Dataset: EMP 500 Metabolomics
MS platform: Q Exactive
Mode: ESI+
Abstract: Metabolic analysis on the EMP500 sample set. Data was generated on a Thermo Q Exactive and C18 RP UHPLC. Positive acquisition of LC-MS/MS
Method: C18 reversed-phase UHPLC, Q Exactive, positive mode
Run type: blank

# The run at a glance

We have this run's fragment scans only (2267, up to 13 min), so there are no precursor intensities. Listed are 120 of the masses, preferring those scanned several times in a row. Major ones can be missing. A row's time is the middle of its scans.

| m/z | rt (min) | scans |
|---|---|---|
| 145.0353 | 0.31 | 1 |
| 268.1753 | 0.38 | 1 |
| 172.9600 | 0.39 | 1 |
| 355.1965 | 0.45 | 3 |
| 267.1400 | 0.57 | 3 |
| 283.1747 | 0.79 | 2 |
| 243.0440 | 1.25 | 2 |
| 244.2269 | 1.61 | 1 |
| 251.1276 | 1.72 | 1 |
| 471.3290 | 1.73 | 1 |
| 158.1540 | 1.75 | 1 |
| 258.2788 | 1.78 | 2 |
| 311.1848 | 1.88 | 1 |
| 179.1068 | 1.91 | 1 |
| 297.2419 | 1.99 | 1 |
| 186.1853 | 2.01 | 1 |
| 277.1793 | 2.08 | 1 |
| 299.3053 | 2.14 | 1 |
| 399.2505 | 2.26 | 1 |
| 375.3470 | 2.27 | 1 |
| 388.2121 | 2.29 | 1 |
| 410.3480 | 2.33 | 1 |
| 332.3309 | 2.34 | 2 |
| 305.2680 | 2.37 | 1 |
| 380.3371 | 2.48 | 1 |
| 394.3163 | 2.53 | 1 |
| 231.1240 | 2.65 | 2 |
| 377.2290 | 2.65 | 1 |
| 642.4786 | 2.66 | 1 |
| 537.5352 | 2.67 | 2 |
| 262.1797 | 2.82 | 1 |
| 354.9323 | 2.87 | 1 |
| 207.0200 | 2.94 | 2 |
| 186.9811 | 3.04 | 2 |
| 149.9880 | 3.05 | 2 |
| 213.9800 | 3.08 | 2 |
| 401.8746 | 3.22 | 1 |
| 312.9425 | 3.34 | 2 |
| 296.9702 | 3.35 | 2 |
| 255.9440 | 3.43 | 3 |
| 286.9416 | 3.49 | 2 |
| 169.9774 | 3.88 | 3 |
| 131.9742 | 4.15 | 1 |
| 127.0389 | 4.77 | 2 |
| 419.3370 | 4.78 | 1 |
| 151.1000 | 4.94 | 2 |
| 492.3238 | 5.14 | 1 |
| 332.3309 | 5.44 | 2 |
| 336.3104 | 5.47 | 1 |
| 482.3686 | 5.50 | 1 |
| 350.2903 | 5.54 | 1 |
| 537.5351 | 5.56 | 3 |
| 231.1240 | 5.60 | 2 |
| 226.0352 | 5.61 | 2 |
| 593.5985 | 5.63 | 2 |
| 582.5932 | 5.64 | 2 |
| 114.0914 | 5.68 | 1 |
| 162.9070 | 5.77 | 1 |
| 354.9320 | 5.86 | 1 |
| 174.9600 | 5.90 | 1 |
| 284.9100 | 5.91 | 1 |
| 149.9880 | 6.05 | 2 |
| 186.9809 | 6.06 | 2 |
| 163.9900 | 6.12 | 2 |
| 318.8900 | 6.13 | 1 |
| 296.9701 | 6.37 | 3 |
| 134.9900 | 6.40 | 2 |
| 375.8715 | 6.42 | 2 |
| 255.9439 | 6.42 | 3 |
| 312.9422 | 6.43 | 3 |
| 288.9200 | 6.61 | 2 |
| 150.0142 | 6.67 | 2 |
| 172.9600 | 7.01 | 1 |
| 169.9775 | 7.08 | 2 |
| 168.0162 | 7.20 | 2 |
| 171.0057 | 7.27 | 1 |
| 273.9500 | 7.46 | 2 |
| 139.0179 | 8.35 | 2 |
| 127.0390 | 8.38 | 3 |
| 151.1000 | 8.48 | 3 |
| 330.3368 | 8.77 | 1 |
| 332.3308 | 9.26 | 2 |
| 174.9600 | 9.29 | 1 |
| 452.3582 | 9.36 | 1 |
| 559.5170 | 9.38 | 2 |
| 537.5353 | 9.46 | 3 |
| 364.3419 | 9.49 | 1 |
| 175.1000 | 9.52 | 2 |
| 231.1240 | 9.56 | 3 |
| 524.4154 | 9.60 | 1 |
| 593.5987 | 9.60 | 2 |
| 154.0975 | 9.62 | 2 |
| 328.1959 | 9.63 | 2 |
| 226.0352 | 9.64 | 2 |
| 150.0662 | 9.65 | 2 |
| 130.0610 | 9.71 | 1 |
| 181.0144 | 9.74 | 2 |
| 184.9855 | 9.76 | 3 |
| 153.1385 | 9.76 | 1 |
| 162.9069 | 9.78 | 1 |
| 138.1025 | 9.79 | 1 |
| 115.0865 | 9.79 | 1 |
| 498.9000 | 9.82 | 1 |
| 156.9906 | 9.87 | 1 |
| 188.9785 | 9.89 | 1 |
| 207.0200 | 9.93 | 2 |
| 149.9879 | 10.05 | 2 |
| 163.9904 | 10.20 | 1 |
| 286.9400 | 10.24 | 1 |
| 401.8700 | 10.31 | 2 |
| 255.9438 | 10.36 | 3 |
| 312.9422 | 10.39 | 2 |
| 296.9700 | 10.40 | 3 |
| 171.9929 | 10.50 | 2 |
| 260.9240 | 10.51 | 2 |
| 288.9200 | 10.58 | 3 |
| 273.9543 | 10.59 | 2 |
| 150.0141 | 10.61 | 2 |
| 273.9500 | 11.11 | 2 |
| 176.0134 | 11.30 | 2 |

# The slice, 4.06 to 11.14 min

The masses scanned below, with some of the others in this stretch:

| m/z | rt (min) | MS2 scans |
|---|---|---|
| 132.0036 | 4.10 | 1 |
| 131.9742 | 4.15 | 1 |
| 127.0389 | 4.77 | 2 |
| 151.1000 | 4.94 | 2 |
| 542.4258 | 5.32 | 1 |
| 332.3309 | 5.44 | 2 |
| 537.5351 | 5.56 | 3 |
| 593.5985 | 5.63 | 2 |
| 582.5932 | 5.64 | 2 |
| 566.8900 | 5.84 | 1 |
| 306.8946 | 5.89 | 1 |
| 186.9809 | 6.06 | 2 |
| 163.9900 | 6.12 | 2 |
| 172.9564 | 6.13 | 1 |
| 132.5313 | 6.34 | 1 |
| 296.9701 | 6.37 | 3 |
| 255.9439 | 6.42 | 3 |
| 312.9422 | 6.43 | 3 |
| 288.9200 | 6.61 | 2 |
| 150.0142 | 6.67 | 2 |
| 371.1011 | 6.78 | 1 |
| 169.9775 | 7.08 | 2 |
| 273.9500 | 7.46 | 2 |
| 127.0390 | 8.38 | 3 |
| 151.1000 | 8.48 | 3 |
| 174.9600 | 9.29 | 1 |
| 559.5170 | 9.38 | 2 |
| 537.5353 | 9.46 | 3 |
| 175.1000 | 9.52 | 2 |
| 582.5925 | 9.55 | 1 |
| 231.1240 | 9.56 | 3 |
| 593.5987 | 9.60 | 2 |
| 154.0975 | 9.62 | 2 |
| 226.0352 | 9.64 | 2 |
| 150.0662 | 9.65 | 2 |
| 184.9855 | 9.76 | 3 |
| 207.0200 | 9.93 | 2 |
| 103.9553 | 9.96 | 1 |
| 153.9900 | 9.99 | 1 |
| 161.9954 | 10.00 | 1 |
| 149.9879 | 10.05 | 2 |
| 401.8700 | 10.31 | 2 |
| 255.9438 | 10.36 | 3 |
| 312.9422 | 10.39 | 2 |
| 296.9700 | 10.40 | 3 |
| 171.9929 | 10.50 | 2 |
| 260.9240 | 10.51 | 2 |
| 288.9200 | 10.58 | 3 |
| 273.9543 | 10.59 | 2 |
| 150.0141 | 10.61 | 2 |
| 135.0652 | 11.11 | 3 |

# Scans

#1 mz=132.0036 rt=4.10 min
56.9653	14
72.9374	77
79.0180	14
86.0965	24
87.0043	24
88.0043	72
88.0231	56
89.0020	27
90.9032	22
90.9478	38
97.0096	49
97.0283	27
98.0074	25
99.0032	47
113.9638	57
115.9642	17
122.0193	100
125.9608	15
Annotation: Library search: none. No confident formula.

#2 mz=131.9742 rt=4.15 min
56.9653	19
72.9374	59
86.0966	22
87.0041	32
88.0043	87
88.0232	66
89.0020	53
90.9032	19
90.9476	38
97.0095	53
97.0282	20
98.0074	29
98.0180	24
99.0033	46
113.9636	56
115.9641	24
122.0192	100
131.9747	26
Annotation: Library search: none. No confident formula. Losses from the precursor: H2O to 113.9636.

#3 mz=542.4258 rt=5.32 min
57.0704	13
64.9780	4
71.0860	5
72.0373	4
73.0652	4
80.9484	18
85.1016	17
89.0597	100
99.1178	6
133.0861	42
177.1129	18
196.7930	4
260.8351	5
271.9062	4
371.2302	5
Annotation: Likely formula C27H56O9 ([M+NH4]+, ion C27H60NO9+). (p = 0.93).
Chance of each structure for C27H56O9 [M+NH4]+: CCCCCCCCCCCOCCOCCOCCOCCOCCOCCOCCOCCO (0.18); CCCCCCCCCC(C)OCCOCCOCCOCCOCCOCCOCCOCCO (in silico) (0.10); CCCCCCCCC(CC)OCCOCCOCCOCCOCCOCCOCCOCCO (in silico) (0.04); other (0.68)
Annotated peaks: 57.0704 = C4H9+; 71.0860 = C5H11+; 73.0652 = C4H9O+; 85.1016 = C6H13+; 89.0597 = C4H9O2+; 99.1178 = C7H15+; 133.0861 = C6H13O3+; 177.1129 = C8H17O4+

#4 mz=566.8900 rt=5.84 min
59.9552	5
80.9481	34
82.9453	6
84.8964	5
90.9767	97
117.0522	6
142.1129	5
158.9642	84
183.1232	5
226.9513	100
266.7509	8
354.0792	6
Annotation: Likely salt cluster ion. (p = 0.80)

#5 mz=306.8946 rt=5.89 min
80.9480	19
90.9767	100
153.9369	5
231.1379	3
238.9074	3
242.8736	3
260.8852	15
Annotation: Likely inorganic or metal-containing ion. (p = 0.80)

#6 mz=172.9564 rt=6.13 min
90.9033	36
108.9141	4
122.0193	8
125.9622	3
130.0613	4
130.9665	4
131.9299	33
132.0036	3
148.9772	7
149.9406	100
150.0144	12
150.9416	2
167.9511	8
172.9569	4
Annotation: Likely inorganic or metal-containing ion. (p = 0.80)

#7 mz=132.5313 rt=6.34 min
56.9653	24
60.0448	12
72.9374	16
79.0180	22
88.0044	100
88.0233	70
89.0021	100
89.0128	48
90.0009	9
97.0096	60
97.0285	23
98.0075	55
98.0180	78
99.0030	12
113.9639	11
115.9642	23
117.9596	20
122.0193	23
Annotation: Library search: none. No confident formula.

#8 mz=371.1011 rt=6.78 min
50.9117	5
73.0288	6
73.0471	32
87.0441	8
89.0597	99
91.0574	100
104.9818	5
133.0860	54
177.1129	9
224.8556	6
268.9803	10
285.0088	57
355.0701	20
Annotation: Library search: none. No confident formula. By mass alone: 89.0597 C4H9O2+, 87.0441 C4H7O2+, 73.0288 C3H5O2+.

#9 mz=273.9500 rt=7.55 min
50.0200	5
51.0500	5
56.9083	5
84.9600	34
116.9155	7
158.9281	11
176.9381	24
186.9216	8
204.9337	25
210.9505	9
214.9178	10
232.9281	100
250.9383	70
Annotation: Likely inorganic or metal-containing ion. (p = 0.80)

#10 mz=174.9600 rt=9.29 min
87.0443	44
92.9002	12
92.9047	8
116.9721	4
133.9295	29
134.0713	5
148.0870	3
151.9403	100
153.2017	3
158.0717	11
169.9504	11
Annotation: Likely inorganic or metal-containing ion. (p = 0.80)

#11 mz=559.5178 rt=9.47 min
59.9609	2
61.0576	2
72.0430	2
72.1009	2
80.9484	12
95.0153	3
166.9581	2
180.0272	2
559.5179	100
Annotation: The ion is C34H68N2NaO2+. Another ion of the same compound would help confirm this.

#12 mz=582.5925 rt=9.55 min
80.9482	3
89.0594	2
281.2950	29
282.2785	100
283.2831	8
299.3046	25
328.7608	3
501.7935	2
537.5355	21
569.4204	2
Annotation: Best ion formula, uncertain: C36H76N3O2+. (p = 0.58).
Chance of each structure for C36H72N2O2 [M+NH4]+: N-[2-(hexadecanoylamino)ethyl]octadecanamide, CCCCCCCCCCCCCCCCCC(=O)NCCNC(=O)CCCCCCCCCCCCCCC (0.16); other (0.84)
Annotated peaks: 281.2950 = C18H37N2+; 282.2785 = C18H36NO+; 299.3046 = C18H39N2O+; 537.5355 = C34H69N2O2+ (C2H7N lost)

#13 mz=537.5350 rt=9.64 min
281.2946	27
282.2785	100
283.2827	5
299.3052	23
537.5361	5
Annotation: [M+H]+ of C34H68N2O2; a weak lead is N-[2-(hexadecanoylamino)ethyl]hexadecanamide, CCCCCCCCCCCCCCCC(=O)NCCNC(=O)CCCCCCCCCCCCCCC or something close to it. (p = 0.51). Class: Fatty Acyls.
Chance of each structure for C34H68N2O2 [M+H]+: N-[2-(hexadecanoylamino)ethyl]hexadecanamide, CCCCCCCCCCCCCCCC(=O)NCCNC(=O)CCCCCCCCCCCCCCC (0.40); other (0.60)
Annotated peaks: 281.2946 = C18H37N2+; 282.2785 = C18H36NO+; 299.3052 = C18H39N2O+; 537.5361 = C34H69N2O2+ precursor

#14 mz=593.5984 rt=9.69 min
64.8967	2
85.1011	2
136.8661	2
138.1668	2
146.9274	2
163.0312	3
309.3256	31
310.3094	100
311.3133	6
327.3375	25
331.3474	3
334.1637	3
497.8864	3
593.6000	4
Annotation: Likely formula C38H76N2O2 ([M+H]+, ion C38H77N2O2+). (p = 0.99). Class: Fatty Acyls.
Chance of each structure for C38H76N2O2 [M+H]+: CCCCCCCCCCCCCCCCCC(=O)NCCNC(=O)CCCCCCCCCCCCCCCCC (0.62); other (0.38)
Annotated peaks: 309.3256 = C20H41N2+; 310.3094 = C20H40NO+; 327.3375 = C20H43N2O+; 593.6000 = C38H77N2O2+ precursor

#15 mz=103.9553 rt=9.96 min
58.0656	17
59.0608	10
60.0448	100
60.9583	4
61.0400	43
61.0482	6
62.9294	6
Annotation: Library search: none. No confident formula.

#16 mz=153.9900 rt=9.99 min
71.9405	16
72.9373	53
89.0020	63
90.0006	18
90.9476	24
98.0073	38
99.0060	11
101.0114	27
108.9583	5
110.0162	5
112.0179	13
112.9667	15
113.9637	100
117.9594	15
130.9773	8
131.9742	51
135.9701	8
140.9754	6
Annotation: Likely inorganic or metal-containing ion. (p = 0.80)

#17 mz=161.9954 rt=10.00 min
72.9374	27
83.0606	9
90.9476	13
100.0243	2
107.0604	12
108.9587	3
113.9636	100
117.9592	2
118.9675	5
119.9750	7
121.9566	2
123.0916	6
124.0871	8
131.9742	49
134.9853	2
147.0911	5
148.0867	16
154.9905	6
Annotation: Probably not a sample metabolite as such: iron adduct ion, FeC2H11O3Na+. (p = 0.96)

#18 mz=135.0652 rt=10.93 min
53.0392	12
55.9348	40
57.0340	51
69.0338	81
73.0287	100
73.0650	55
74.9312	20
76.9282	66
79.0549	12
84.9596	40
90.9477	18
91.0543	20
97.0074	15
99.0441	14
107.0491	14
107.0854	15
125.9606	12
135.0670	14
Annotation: Likely formula C5H10O4 ([M+H]+, ion C5H11O4+). (p = 0.85).
Chance of each structure for C5H10O4 [M+H]+: 2,5-Anhydro-xylitol, OCC1OCC(O)C1O (0.12); oxane-3,4,5-triol, OC1COCC(O)C1O (0.11); 1-(oxiran-2-yl)propane-1,2,3-triol, OCC(O)C(O)C1CO1 (0.04); other (0.73)
Annotated peaks: 53.0392 = C4H5+; 57.0340 = C3H5O+ (C2H6O3 lost); 69.0338 = C4H5O+; 73.0287 = C3H5O2+ (C2H6O2 lost); 73.0650 = C4H9O+ (CH2O3 lost); 99.0441 = C5H7O2+ (2 H2O lost)

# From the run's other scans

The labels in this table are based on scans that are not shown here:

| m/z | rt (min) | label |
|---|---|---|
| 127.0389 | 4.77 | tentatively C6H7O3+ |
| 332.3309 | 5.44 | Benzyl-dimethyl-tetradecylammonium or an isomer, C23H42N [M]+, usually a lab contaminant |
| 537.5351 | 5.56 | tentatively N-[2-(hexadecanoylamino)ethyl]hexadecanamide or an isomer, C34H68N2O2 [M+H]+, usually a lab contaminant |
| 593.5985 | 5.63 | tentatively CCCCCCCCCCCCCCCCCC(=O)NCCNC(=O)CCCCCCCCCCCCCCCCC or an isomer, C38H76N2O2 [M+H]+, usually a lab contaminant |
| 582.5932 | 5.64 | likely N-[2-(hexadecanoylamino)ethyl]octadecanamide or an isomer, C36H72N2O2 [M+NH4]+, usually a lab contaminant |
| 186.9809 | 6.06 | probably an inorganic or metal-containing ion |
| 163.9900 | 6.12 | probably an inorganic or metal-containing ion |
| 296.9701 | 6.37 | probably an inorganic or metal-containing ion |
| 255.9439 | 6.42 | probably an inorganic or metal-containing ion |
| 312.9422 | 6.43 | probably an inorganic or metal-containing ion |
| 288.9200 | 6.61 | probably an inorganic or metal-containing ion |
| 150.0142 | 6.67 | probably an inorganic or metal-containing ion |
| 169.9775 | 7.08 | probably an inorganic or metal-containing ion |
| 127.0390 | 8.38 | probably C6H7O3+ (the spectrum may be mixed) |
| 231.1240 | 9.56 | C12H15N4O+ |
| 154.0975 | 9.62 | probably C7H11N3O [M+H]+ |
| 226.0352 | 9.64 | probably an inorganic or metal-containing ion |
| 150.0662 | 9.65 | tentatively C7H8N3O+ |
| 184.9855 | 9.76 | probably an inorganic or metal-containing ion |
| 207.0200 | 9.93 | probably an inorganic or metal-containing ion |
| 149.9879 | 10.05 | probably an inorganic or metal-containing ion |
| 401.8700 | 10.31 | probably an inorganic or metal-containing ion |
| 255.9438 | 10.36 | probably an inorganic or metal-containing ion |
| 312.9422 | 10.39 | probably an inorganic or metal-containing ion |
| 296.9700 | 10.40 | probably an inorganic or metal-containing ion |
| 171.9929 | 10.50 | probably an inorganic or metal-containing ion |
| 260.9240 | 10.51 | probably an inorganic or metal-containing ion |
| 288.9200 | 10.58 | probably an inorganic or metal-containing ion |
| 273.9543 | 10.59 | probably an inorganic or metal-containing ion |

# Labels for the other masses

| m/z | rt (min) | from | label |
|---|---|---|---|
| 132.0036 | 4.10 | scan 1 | no label |
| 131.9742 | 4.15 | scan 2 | no label |
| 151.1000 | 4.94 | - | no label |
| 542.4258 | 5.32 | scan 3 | probably C27H56O9 [M+NH4]+, in a PEG-type series, so probably a contaminant |
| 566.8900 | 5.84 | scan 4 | probably a salt cluster ion |
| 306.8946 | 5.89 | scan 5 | probably an inorganic or metal-containing ion |
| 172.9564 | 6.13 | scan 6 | probably an inorganic or metal-containing ion |
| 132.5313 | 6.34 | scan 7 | no label |
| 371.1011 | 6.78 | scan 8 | no label |
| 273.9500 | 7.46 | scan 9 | probably an inorganic or metal-containing ion |
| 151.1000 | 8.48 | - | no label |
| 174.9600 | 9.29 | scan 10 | probably an inorganic or metal-containing ion |
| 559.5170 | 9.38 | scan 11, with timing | probably [M+Na]+ of the molecule that gives 537.5353 (tentatively N-[2-(hexadecanoylamino)ethyl]hexadecanamide or an isomer), usually a lab contaminant |
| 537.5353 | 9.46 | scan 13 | tentatively N-[2-(hexadecanoylamino)ethyl]hexadecanamide or an isomer, C34H68N2O2 [M+H]+, usually a lab contaminant |
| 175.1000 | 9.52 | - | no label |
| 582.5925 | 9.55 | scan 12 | tentatively C36H76N3O2+ |
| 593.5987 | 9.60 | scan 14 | probably C38H76N2O2 [M+H]+ |
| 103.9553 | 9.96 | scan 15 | no label |
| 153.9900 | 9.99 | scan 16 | probably an inorganic or metal-containing ion |
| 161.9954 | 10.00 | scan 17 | probably an iron adduct ion |
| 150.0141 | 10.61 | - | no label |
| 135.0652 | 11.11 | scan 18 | probably C5H10O4 [M+H]+ |

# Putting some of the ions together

- At 9.46 min, 2 masses probably come from one molecule, tentatively N-[2-(hexadecanoylamino)ethyl]hexadecanamide or an isomer (C34H68N2O2), usually a lab contaminant: 537.5353 [M+H]+ and 559.5170 [M+Na]+.